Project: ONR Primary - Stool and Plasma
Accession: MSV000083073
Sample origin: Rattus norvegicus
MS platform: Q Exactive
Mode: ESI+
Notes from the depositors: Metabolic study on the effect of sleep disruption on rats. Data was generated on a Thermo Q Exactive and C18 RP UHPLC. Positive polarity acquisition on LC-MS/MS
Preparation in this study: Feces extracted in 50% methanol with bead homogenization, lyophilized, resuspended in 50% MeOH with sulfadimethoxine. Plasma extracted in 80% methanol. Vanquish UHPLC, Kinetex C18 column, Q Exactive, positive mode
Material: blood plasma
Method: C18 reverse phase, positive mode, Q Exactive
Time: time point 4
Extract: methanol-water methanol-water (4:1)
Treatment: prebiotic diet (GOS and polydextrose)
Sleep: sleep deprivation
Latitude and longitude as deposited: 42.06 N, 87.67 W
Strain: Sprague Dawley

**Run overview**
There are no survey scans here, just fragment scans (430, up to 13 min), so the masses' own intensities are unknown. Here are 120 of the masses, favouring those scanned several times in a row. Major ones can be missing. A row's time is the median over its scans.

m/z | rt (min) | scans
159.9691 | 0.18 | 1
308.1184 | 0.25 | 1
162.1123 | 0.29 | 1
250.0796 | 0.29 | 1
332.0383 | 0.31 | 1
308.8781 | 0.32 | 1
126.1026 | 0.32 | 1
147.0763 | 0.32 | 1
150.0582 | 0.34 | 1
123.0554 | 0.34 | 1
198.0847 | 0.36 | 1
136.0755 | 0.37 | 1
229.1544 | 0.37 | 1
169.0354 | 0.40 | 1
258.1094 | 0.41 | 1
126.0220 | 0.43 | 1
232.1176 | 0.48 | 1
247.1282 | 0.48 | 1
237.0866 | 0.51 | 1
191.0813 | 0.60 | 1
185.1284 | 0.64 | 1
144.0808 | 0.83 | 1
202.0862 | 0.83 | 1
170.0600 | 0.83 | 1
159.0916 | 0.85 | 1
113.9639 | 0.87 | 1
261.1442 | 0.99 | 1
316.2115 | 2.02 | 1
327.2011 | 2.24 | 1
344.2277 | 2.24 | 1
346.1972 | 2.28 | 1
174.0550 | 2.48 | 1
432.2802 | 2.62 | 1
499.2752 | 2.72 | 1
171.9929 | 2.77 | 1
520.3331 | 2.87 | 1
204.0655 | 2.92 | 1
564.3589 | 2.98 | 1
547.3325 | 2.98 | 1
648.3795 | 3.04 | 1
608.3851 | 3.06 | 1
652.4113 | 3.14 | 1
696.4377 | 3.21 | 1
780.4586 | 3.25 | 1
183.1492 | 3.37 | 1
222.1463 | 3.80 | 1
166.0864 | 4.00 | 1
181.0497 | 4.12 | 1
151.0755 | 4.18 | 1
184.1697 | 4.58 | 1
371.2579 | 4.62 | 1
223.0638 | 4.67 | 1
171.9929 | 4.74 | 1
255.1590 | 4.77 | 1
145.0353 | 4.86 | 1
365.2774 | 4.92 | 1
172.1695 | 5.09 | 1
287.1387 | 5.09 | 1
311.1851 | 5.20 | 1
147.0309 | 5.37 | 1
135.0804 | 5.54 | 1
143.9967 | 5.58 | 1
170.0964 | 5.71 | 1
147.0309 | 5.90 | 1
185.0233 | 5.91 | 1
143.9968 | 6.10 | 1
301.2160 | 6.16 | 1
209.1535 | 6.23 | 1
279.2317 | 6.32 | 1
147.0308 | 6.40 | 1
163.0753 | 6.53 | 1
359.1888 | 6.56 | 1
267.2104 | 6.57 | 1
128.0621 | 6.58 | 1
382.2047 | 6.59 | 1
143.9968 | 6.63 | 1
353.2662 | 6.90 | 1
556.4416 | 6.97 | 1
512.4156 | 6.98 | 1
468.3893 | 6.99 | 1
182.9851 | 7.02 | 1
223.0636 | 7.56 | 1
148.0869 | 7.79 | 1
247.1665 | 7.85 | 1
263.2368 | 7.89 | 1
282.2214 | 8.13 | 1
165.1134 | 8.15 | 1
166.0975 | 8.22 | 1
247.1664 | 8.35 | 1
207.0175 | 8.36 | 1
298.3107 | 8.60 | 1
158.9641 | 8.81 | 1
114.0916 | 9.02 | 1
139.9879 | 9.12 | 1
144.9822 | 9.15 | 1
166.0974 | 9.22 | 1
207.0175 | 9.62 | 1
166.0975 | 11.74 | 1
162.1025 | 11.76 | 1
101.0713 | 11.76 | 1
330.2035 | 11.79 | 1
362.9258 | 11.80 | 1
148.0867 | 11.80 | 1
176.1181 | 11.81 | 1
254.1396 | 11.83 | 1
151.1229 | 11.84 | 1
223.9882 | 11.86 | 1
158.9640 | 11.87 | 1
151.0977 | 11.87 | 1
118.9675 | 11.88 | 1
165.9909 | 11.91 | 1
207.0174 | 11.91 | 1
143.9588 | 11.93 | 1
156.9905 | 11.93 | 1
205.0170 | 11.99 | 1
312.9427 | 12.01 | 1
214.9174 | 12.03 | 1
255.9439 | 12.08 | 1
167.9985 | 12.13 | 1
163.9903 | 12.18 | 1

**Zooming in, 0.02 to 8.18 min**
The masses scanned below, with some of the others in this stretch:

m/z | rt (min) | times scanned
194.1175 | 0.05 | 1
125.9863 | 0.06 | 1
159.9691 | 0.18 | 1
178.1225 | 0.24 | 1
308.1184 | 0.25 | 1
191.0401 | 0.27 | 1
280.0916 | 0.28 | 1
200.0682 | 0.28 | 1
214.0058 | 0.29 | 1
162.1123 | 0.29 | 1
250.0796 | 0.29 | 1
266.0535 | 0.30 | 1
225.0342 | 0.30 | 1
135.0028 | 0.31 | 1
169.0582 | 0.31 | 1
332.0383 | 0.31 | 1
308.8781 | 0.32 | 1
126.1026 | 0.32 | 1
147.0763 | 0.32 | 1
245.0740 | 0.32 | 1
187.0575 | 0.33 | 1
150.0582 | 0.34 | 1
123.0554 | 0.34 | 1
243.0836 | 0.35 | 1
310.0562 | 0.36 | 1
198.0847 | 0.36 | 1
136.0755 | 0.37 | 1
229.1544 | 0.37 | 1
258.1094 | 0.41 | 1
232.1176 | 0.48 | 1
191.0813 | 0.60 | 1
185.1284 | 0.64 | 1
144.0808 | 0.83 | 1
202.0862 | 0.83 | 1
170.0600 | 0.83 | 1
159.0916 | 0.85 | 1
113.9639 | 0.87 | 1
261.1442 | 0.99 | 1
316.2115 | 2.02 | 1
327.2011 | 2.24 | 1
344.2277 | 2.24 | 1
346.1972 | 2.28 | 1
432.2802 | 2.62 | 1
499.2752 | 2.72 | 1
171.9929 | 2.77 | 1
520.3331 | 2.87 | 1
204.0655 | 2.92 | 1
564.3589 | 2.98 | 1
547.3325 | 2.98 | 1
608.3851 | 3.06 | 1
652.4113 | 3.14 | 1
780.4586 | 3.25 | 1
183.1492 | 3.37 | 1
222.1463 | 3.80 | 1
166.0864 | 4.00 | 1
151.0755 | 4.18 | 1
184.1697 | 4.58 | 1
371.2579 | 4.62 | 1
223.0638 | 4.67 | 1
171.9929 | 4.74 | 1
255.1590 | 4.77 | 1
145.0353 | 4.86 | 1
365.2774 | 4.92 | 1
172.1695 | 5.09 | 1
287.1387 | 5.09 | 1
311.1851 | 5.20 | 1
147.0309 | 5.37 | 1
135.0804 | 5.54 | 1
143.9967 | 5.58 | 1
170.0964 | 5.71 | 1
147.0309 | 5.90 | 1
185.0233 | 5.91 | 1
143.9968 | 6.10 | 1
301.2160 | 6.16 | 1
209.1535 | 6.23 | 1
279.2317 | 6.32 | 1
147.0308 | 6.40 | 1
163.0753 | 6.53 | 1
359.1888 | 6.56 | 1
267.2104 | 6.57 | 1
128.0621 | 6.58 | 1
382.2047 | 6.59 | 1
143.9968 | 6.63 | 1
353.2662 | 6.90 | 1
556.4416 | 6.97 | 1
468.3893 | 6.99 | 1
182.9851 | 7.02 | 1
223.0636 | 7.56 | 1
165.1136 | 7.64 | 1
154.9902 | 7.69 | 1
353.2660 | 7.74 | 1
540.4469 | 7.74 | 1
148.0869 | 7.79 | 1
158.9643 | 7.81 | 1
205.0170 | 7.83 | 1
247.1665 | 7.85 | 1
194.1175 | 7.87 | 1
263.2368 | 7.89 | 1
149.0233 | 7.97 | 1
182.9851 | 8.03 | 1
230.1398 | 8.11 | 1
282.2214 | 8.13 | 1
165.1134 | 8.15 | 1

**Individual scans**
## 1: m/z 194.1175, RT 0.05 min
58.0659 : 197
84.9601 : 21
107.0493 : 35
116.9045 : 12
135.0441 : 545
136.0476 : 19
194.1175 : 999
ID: Tentatively (4-carboxyphenyl)methyl-trimethylazanium, C[N+](C)(C)Cc1ccc(C(=O)O)cc1 (C11H16NO2, [M]+).
Chance of each structure for C11H16NO2 [M]+:
(4-carboxyphenyl)methyl-trimethylazanium, C[N+](C)(C)Cc1ccc(C(=O)O)cc1, p=0.58
(3-carboxyphenyl)methyl-trimethylazanium, C[N+](C)(C)Cc1cccc(C(=O)O)c1, p=0.06
something else, p=0.36
Assigned peaks:
58.0659: C3H8N+
107.0493: C7H7O+
135.0441: C8H7O2+
194.1175: precursor

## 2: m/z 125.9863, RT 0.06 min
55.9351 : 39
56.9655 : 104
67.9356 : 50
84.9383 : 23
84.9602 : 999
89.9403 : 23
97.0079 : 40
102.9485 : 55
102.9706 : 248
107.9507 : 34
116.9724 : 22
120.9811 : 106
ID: Likely calcium adduct ion: CaC3H4NO2+.

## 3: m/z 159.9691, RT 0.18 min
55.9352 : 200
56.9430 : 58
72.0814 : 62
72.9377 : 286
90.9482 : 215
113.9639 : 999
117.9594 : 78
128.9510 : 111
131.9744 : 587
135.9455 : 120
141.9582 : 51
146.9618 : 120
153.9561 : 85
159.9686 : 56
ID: Likely inorganic or metal-containing ion.

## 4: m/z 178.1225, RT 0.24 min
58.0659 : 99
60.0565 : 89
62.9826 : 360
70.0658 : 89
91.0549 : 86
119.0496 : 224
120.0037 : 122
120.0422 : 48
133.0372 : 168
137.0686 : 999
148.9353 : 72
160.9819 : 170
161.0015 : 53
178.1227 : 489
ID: Tentative composition C11H16NO+.

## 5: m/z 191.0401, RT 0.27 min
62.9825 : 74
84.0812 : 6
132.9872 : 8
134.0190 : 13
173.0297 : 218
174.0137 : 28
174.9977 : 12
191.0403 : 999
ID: Losses from the precursor: NH3 to 174.0137, H2O to 173.0297.

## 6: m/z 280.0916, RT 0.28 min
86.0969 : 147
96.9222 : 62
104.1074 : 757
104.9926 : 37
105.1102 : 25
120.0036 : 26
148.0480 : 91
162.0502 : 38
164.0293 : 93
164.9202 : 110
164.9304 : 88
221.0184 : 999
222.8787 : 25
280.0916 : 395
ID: [M+Na]+ of C8H20NO6P, probably Glycero-3-phosphocholine, C[N+](C)(C)CCOP(=O)([O-])OCC(O)CO. Class: Glycerophospholipids.
Chance of each structure for C8H20NO6P [M+Na]+:
Glycero-3-phosphocholine, C[N+](C)(C)CCOP(=O)([O-])OCC(O)CO, p=0.86
beta-glycerylphosphocholine, C[N+](C)(C)CCOP(=O)([O-])OC(CO)CO, p=0.03
something else, p=0.11
Assigned peaks:
86.0969: C5H12N+
104.1074: C5H14NO+ choline
221.0184: C5H11NaO6P+ (*CCOP(=O)([O-])OCC(O)CO)
280.0916: precursor

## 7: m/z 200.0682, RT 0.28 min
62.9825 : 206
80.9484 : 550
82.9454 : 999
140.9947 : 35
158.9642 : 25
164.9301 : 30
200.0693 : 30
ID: Composition C7H15KNO3+; not identified further. Another ion of the same compound would help confirm this. Some main peaks are unassigned, so the spectrum may be mixed.

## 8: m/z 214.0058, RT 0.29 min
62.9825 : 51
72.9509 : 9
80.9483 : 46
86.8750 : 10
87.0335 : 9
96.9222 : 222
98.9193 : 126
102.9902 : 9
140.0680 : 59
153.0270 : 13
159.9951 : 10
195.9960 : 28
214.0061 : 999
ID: Likely inorganic or metal-containing ion.

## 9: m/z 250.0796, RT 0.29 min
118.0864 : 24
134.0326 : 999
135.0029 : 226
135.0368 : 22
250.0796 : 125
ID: Tentatively Deoxycytidine, N=c1ccn(C2CC(O)C(CO)O2)c(O)n1 or a related isomer (C9H13N3O4, [M+Na]+).
Chance of each structure for C9H13N3O4 [M+Na]+:
Deoxycytidine, N=c1ccn(C2CC(O)C(CO)O2)c(O)n1, p=0.49
something else, p=0.51
Assigned peaks:
134.0326: C4H5N3NaO+
250.0796: precursor

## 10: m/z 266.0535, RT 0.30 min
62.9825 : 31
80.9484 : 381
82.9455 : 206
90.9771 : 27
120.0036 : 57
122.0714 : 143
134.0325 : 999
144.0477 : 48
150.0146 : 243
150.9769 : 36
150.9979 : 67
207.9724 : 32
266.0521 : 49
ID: Appears at about the same time as scan 9, and the two masses fit one molecule, C9H13N3O4, as [M+Na]+ there and [M+K]+ here. So this ion is probably C9H13KN3O4+.
Chance of each structure for C9H13N3O4 [M+K]+:
Deoxycytidine, N=c1ccn(C2CC(O)C(CO)O2)c(O)n1, p=0.23
something else, p=0.77
Assigned peaks:
122.0714: C6H8N3+
266.0521: precursor

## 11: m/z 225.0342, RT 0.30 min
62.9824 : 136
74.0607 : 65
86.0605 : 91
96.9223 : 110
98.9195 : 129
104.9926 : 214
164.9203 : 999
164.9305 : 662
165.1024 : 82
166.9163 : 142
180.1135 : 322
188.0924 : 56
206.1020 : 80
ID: Likely inorganic or metal-containing ion.

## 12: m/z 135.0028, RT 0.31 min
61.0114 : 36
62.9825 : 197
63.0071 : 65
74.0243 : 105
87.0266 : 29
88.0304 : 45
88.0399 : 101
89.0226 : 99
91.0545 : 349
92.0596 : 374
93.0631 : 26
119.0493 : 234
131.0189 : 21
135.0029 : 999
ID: No confident match or formula.

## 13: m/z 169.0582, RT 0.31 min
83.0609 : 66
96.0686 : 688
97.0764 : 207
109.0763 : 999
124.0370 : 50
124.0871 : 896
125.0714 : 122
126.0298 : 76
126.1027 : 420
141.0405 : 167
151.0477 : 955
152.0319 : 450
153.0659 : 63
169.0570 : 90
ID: Composition C5H10N2NaO3+; not identified further.
Assigned peaks:
83.0609: C4H7N2+
124.0370: C4H7NNaO2+
151.0477: C5H8N2NaO2+
152.0319: C5H7NNaO3+
169.0570: precursor

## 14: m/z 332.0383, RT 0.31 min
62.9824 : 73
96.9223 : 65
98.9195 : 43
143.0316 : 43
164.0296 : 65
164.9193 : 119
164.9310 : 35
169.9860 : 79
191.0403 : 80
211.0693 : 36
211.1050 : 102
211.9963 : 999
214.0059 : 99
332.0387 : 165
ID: Candidate ion formulas, none certain: C9H19NO6PS2+ 0.35.

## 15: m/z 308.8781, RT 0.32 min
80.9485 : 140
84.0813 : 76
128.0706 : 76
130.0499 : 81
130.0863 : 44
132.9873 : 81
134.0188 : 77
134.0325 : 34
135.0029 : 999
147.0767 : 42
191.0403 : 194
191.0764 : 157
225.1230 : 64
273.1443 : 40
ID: By mass alone: 84.0813 C5H10N+.

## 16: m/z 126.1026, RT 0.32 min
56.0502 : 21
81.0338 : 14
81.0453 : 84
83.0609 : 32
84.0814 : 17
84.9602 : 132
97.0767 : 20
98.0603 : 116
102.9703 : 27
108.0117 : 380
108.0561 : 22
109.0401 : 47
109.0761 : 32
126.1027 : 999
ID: Likely formula C6H11N3 ([M+H]+, ion C6H12N3+).

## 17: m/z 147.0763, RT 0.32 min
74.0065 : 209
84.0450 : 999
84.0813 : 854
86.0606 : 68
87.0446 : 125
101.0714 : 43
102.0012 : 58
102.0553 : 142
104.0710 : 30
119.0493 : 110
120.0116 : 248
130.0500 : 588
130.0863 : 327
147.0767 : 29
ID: [M+H]+ of C5H10N2O3, probably Glutamine, NC(=O)CCC(N)C(=O)O.
Chance of each structure for C5H10N2O3 [M+H]+:
Glutamine, NC(=O)CCC(N)C(=O)O, p=0.87
something else, p=0.13
Assigned peaks:
84.0450: C4H6NO+
86.0606: C4H8NO+
87.0446: C4H7O2+
101.0714: C4H9N2O+
102.0553: C4H8NO2+
130.0500: C5H8NO3+
147.0767: precursor

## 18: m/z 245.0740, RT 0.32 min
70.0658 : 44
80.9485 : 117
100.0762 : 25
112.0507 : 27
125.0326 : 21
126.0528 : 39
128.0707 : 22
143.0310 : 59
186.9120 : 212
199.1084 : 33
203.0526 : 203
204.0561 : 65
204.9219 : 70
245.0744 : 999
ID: Likely formula C7H14N2O6 ([M+Na]+, ion C7H14N2NaO6+).

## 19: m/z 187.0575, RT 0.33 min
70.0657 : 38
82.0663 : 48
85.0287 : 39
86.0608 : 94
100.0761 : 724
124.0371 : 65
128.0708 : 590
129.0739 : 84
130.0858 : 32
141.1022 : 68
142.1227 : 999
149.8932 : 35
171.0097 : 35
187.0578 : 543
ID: Tentative composition C6H12NaO5+. Another ion of the same compound would help confirm this. Some main peaks are unassigned, so the spectrum may be mixed.

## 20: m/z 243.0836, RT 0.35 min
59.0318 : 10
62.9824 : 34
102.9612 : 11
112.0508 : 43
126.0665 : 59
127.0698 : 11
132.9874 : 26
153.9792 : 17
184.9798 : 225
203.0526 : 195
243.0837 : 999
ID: By mass alone: 126.0665 C5H8N3O+, 112.0508 C4H6N3O+.

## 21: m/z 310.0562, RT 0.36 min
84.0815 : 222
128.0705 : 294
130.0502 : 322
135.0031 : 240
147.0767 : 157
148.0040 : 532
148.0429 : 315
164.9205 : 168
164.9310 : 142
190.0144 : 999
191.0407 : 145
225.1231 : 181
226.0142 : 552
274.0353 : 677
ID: Tentative composition C8H17NNaO8S+. This spectrum alone may not be enough to confirm it.
Chance of each structure for C8H17NO8S [M+Na]+:
O=CC(NCCS(=O)(=O)O)C(O)C(O)C(O)CO (in silico), p=0.10
something else, p=0.90
Assigned peaks:
84.0815: C5H10N+
128.0705: C6H10NO2+
130.0502: C5H8NO3+
148.0040: C2H7NNaO3S+
148.0429: C5H10NO2S+
190.0144: C4H9NNaO4S+

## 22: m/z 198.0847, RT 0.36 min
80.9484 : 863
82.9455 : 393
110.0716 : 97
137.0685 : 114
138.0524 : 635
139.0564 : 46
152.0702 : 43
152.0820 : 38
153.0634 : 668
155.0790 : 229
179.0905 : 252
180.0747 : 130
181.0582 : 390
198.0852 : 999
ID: Citrulline, NC(=O)NCCCC(N)C(=O)O; C6H13N3O3, [M+Na]+. No standard was run. Class: Carboxylic acids and derivatives.
Chance of each structure for C6H13N3O3 [M+Na]+:
Citrulline, NC(=O)NCCCC(N)C(=O)O, p=0.95
something else, p=0.05
Assigned peaks:
110.0716: C5H8N3+
137.0685: C5H10N2NaO+
138.0524: C5H9NNaO2+
153.0634: C5H10N2NaO2+
155.0790: C5H12N2NaO2+
180.0747: C6H11N3NaO2+
181.0582: C6H10N2NaO3+
198.0852: precursor

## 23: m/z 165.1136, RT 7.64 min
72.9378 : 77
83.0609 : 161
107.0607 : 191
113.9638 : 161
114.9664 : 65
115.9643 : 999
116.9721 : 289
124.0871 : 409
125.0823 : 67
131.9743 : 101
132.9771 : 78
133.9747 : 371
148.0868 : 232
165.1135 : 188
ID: Tentative composition C8H13N4+. Some main peaks are unassigned, so the spectrum may be mixed.

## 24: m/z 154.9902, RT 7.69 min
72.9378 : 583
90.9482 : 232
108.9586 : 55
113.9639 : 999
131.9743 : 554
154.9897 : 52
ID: Likely inorganic or metal-containing ion.

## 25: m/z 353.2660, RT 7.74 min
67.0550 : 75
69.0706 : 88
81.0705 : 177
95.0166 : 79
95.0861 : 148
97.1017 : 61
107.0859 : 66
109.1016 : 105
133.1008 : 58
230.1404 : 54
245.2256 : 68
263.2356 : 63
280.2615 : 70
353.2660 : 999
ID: Tentative composition C19H38NaO4+.
Assigned peaks:
67.0550: C5H7+
69.0706: C5H9+
81.0705: C6H9+
95.0861: C7H11+
97.1017: C7H13+
107.0859: C8H11+
109.1016: C8H13+
133.1008: C10H13+
263.2356: C16H32NaO+
353.2660: precursor

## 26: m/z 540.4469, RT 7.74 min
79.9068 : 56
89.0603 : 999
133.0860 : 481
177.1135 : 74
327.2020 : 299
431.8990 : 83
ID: Tentatively CCCCCCCCCCCCCCOCCOCCOCCOCCOCCOCCOCCO or a related isomer (C28H58O8, [M+NH4]+).
Assigned peaks:
327.2020: C14H31O8+

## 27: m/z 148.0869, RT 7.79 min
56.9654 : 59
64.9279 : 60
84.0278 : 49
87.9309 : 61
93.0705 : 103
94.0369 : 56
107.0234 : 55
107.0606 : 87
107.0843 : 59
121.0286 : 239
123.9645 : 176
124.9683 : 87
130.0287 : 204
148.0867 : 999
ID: Tentative composition C8H10N3+.

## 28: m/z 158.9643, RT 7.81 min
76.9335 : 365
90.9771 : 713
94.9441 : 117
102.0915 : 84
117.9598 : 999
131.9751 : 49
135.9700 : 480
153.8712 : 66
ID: Likely salt cluster ion.

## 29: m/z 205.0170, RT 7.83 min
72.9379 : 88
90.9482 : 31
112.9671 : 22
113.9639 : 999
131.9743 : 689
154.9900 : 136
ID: Likely inorganic or metal-containing ion.

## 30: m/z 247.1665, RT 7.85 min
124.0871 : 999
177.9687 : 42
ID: Composition C12H19N6+; not identified further. This scan alone may not settle the call.
Assigned peaks:
124.0871: C6H10N3+

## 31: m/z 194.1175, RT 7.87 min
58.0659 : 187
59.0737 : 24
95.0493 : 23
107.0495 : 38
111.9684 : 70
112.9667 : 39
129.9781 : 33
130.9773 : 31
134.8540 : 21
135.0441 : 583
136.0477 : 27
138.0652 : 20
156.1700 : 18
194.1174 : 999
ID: Tentatively (4-carboxyphenyl)methyl-trimethylazanium, C[N+](C)(C)Cc1ccc(C(=O)O)cc1 (C11H16NO2, [M]+).
Chance of each structure for C11H16NO2 [M]+:
(4-carboxyphenyl)methyl-trimethylazanium, C[N+](C)(C)Cc1ccc(C(=O)O)cc1, p=0.57
(3-carboxyphenyl)methyl-trimethylazanium, C[N+](C)(C)Cc1cccc(C(=O)O)c1, p=0.06
something else, p=0.37
Assigned peaks:
58.0659: C3H8N+
95.0493: C6H7O+
107.0495: C7H7O+
135.0441: C8H7O2+
194.1174: precursor

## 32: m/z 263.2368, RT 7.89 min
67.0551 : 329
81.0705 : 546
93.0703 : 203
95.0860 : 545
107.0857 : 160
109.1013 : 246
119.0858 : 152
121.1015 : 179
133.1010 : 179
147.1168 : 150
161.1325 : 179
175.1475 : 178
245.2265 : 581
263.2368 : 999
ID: Composition C18H31O+; not identified further. Class: Fatty Acyls.
Assigned peaks:
67.0551: C5H7+
81.0705: C6H9+
93.0703: C7H9+
95.0860: C7H11+
107.0857: C8H11+
109.1013: C8H13+
119.0858: C9H11+
121.1015: C9H13+
133.1010: C10H13+
147.1168: C11H15+
161.1325: C12H17+
175.1475: C13H19+
245.2265: C18H29+
263.2368: precursor

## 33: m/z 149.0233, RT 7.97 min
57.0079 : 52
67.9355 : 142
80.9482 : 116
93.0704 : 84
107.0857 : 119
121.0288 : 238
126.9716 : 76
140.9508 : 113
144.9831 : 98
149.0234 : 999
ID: Composition C8H5O3+; not identified further. This scan alone may not settle the call.

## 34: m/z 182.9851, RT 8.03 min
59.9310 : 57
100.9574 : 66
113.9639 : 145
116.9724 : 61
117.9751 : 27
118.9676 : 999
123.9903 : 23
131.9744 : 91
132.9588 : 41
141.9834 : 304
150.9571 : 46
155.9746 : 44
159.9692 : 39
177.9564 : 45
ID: Likely inorganic or metal-containing ion.

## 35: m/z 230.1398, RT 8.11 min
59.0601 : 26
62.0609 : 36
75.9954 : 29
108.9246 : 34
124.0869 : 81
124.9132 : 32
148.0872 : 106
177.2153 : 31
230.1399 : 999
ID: Composition C12H16N5+; not identified further. This scan alone may not settle the call.
Assigned peaks:
59.0601: C2H7N2+
124.0869: C6H10N3+
148.0872: C8H10N3+
230.1399: precursor

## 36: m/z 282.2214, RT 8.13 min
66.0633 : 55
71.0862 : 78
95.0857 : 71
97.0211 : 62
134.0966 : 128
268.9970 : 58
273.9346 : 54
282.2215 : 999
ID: Likely formula C20H27N ([M+H]+, ion C20H28N+).
Chance of each structure for C20H27N [M+H]+:
DBDPA, CC(C)(C)c1ccc(Nc2ccc(C(C)(C)C)cc2)cc1, p=0.43
something else, p=0.57
Assigned peaks:
71.0862: C5H11+
95.0857: C7H11+
134.0966: C9H12N+
282.2215: precursor

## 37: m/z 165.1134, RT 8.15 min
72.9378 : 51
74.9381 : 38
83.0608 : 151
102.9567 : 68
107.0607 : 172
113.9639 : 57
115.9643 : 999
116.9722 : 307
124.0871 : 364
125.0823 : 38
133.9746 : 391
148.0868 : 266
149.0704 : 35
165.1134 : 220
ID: Tentative composition C8H13N4+. Some main peaks are unassigned, so the spectrum may be mixed.

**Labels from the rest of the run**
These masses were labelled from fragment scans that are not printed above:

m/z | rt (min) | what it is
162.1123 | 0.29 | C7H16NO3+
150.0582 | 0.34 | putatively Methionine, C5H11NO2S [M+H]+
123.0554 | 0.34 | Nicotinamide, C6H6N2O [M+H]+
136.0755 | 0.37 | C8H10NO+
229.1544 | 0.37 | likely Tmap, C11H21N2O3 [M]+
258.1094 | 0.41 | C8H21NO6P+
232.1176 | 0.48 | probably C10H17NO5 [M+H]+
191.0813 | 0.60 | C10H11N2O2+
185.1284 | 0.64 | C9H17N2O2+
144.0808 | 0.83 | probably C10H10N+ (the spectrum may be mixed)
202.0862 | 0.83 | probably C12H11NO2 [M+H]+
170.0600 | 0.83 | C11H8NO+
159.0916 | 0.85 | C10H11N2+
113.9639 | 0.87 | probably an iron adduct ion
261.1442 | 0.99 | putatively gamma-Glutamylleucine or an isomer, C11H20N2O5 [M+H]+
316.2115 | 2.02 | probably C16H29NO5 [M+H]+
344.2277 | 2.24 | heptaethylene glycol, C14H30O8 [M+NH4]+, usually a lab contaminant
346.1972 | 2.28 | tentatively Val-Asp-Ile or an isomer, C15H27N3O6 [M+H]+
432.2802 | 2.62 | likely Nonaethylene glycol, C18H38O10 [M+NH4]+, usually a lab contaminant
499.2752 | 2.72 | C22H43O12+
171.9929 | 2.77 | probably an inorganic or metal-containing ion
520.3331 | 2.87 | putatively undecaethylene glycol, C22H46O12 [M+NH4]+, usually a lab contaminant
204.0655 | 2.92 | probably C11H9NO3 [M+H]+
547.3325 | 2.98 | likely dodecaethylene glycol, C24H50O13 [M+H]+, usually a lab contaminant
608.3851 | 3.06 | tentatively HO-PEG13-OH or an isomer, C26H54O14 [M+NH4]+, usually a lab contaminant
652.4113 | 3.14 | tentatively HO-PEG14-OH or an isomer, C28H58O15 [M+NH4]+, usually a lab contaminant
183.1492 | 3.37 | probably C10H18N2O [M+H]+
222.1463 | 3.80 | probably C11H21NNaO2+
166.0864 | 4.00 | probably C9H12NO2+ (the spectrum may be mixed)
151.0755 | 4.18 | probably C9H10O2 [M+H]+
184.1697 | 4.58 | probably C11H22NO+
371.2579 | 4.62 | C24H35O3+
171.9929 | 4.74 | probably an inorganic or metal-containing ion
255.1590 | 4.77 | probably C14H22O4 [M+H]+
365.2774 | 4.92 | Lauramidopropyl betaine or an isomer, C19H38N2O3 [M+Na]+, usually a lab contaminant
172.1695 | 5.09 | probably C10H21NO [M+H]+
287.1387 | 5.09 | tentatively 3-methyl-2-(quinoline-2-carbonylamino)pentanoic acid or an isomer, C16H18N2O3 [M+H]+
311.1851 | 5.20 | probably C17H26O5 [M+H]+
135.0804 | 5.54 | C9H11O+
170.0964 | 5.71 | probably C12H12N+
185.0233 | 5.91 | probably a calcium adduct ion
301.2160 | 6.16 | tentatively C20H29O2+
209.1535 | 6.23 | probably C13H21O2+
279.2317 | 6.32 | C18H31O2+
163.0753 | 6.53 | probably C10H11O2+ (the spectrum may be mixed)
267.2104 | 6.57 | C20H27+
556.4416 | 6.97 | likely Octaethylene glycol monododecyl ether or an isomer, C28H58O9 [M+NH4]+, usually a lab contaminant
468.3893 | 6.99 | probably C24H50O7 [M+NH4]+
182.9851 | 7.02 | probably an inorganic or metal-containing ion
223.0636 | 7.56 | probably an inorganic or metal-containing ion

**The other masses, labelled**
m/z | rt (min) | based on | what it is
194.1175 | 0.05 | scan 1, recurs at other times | tentatively (4-carboxyphenyl)methyl-trimethylazanium, C11H16NO2 [M]+, usually a lab contaminant (perhaps background, or a peak's tail)
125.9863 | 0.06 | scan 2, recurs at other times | probably a calcium adduct ion (perhaps background, or a peak's tail)
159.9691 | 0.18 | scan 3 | probably an inorganic or metal-containing ion
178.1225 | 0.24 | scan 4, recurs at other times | tentatively C11H16NO+ (perhaps background, or a peak's tail)
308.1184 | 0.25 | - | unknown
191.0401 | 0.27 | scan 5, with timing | probably [M+2Na-H]+ of the molecule that gives 147.0763 (likely Glutamine)
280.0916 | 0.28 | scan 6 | likely Glycero-3-phosphocholine, C8H20NO6P [M+Na]+
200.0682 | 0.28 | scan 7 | probably C7H15KNO3+ (the spectrum may be mixed)
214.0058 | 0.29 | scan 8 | probably an inorganic or metal-containing ion
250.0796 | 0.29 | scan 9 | tentatively Deoxycytidine or an isomer, C9H13N3O4 [M+Na]+
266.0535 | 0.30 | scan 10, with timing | probably [M+K]+ of the molecule that gives 250.0796 (tentatively Deoxycytidine or an isomer)
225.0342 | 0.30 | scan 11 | probably an inorganic or metal-containing ion
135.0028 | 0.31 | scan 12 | unknown
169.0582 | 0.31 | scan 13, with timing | probably [M+Na]+ of the molecule that gives 147.0763 (likely Glutamine)
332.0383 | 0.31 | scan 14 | unknown
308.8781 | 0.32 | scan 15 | unknown
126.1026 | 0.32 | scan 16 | probably C6H11N3 [M+H]+
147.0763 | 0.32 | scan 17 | likely Glutamine, C5H10N2O3 [M+H]+
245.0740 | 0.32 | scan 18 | probably C7H14N2O6 [M+Na]+
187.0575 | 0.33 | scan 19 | tentatively C6H12NaO5+ (the spectrum may be mixed)
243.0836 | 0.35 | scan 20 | unknown
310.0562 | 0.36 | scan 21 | tentatively C8H17NNaO8S+
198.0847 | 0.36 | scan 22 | Citrulline, C6H13N3O3 [M+Na]+
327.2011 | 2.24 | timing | probably [M+H]+ of the molecule that gives 344.2277 (heptaethylene glycol), usually a lab contaminant
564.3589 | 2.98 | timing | probably [M+NH4]+ of the molecule that gives 547.3325 (likely dodecaethylene glycol), usually a lab contaminant
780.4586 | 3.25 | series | likely an ethoxylated polymer, one of a series 44.026 Da apart in neutral mass
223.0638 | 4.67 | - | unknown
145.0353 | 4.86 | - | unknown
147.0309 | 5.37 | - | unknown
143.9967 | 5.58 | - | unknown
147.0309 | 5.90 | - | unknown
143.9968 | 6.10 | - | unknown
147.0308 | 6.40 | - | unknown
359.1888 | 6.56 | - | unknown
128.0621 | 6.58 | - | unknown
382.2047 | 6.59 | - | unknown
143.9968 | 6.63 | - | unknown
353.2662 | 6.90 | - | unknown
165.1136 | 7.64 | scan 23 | tentatively C8H13N4+ (the spectrum may be mixed)
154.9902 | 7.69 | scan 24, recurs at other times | probably an inorganic or metal-containing ion (perhaps background, or a peak's tail)
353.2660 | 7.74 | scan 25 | tentatively C19H38NaO4+
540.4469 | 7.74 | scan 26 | tentatively CCCCCCCCCCCCCCOCCOCCOCCOCCOCCOCCOCCO or an isomer, C28H58O8 [M+NH4]+, usually a lab contaminant
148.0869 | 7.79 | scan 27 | tentatively C8H10N3+
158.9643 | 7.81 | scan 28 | probably a salt cluster ion
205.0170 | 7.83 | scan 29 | probably an inorganic or metal-containing ion
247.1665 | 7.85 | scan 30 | probably C12H19N6+
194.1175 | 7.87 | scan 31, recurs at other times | tentatively (4-carboxyphenyl)methyl-trimethylazanium, C11H16NO2 [M]+, usually a lab contaminant (perhaps background, or a peak's tail)
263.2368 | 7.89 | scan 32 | C18H31O+
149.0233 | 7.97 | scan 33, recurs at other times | probably C8H5O3+ (perhaps background, or a peak's tail)
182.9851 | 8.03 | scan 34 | probably an inorganic or metal-containing ion
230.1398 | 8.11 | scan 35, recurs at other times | probably C12H16N5+ (perhaps background, or a peak's tail)
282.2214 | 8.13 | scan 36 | probably C20H27N [M+H]+
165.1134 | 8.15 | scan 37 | tentatively C8H13N4+ (the spectrum may be mixed)

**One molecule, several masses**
- At 0.29 min, 2 masses probably come from one molecule, tentatively Deoxycytidine or an isomer (C9H13N3O4): 250.0796 [M+Na]+ and 266.0535 [M+K]+.
- At 0.32 min, 3 masses probably come from one molecule, likely Glutamine (C5H10N2O3): 147.0763 [M+H]+, 169.0582 [M+Na]+ and 191.0401 [M+2Na-H]+.
- At 2.24 min, 2 masses probably come from one molecule, heptaethylene glycol (C14H30O8), usually a lab contaminant: 344.2277 [M+NH4]+ and 327.2011 [M+H]+.
- At 2.98 min, 2 masses probably come from one molecule, likely dodecaethylene glycol (C24H50O13), usually a lab contaminant: 547.3325 [M+H]+ and 564.3589 [M+NH4]+.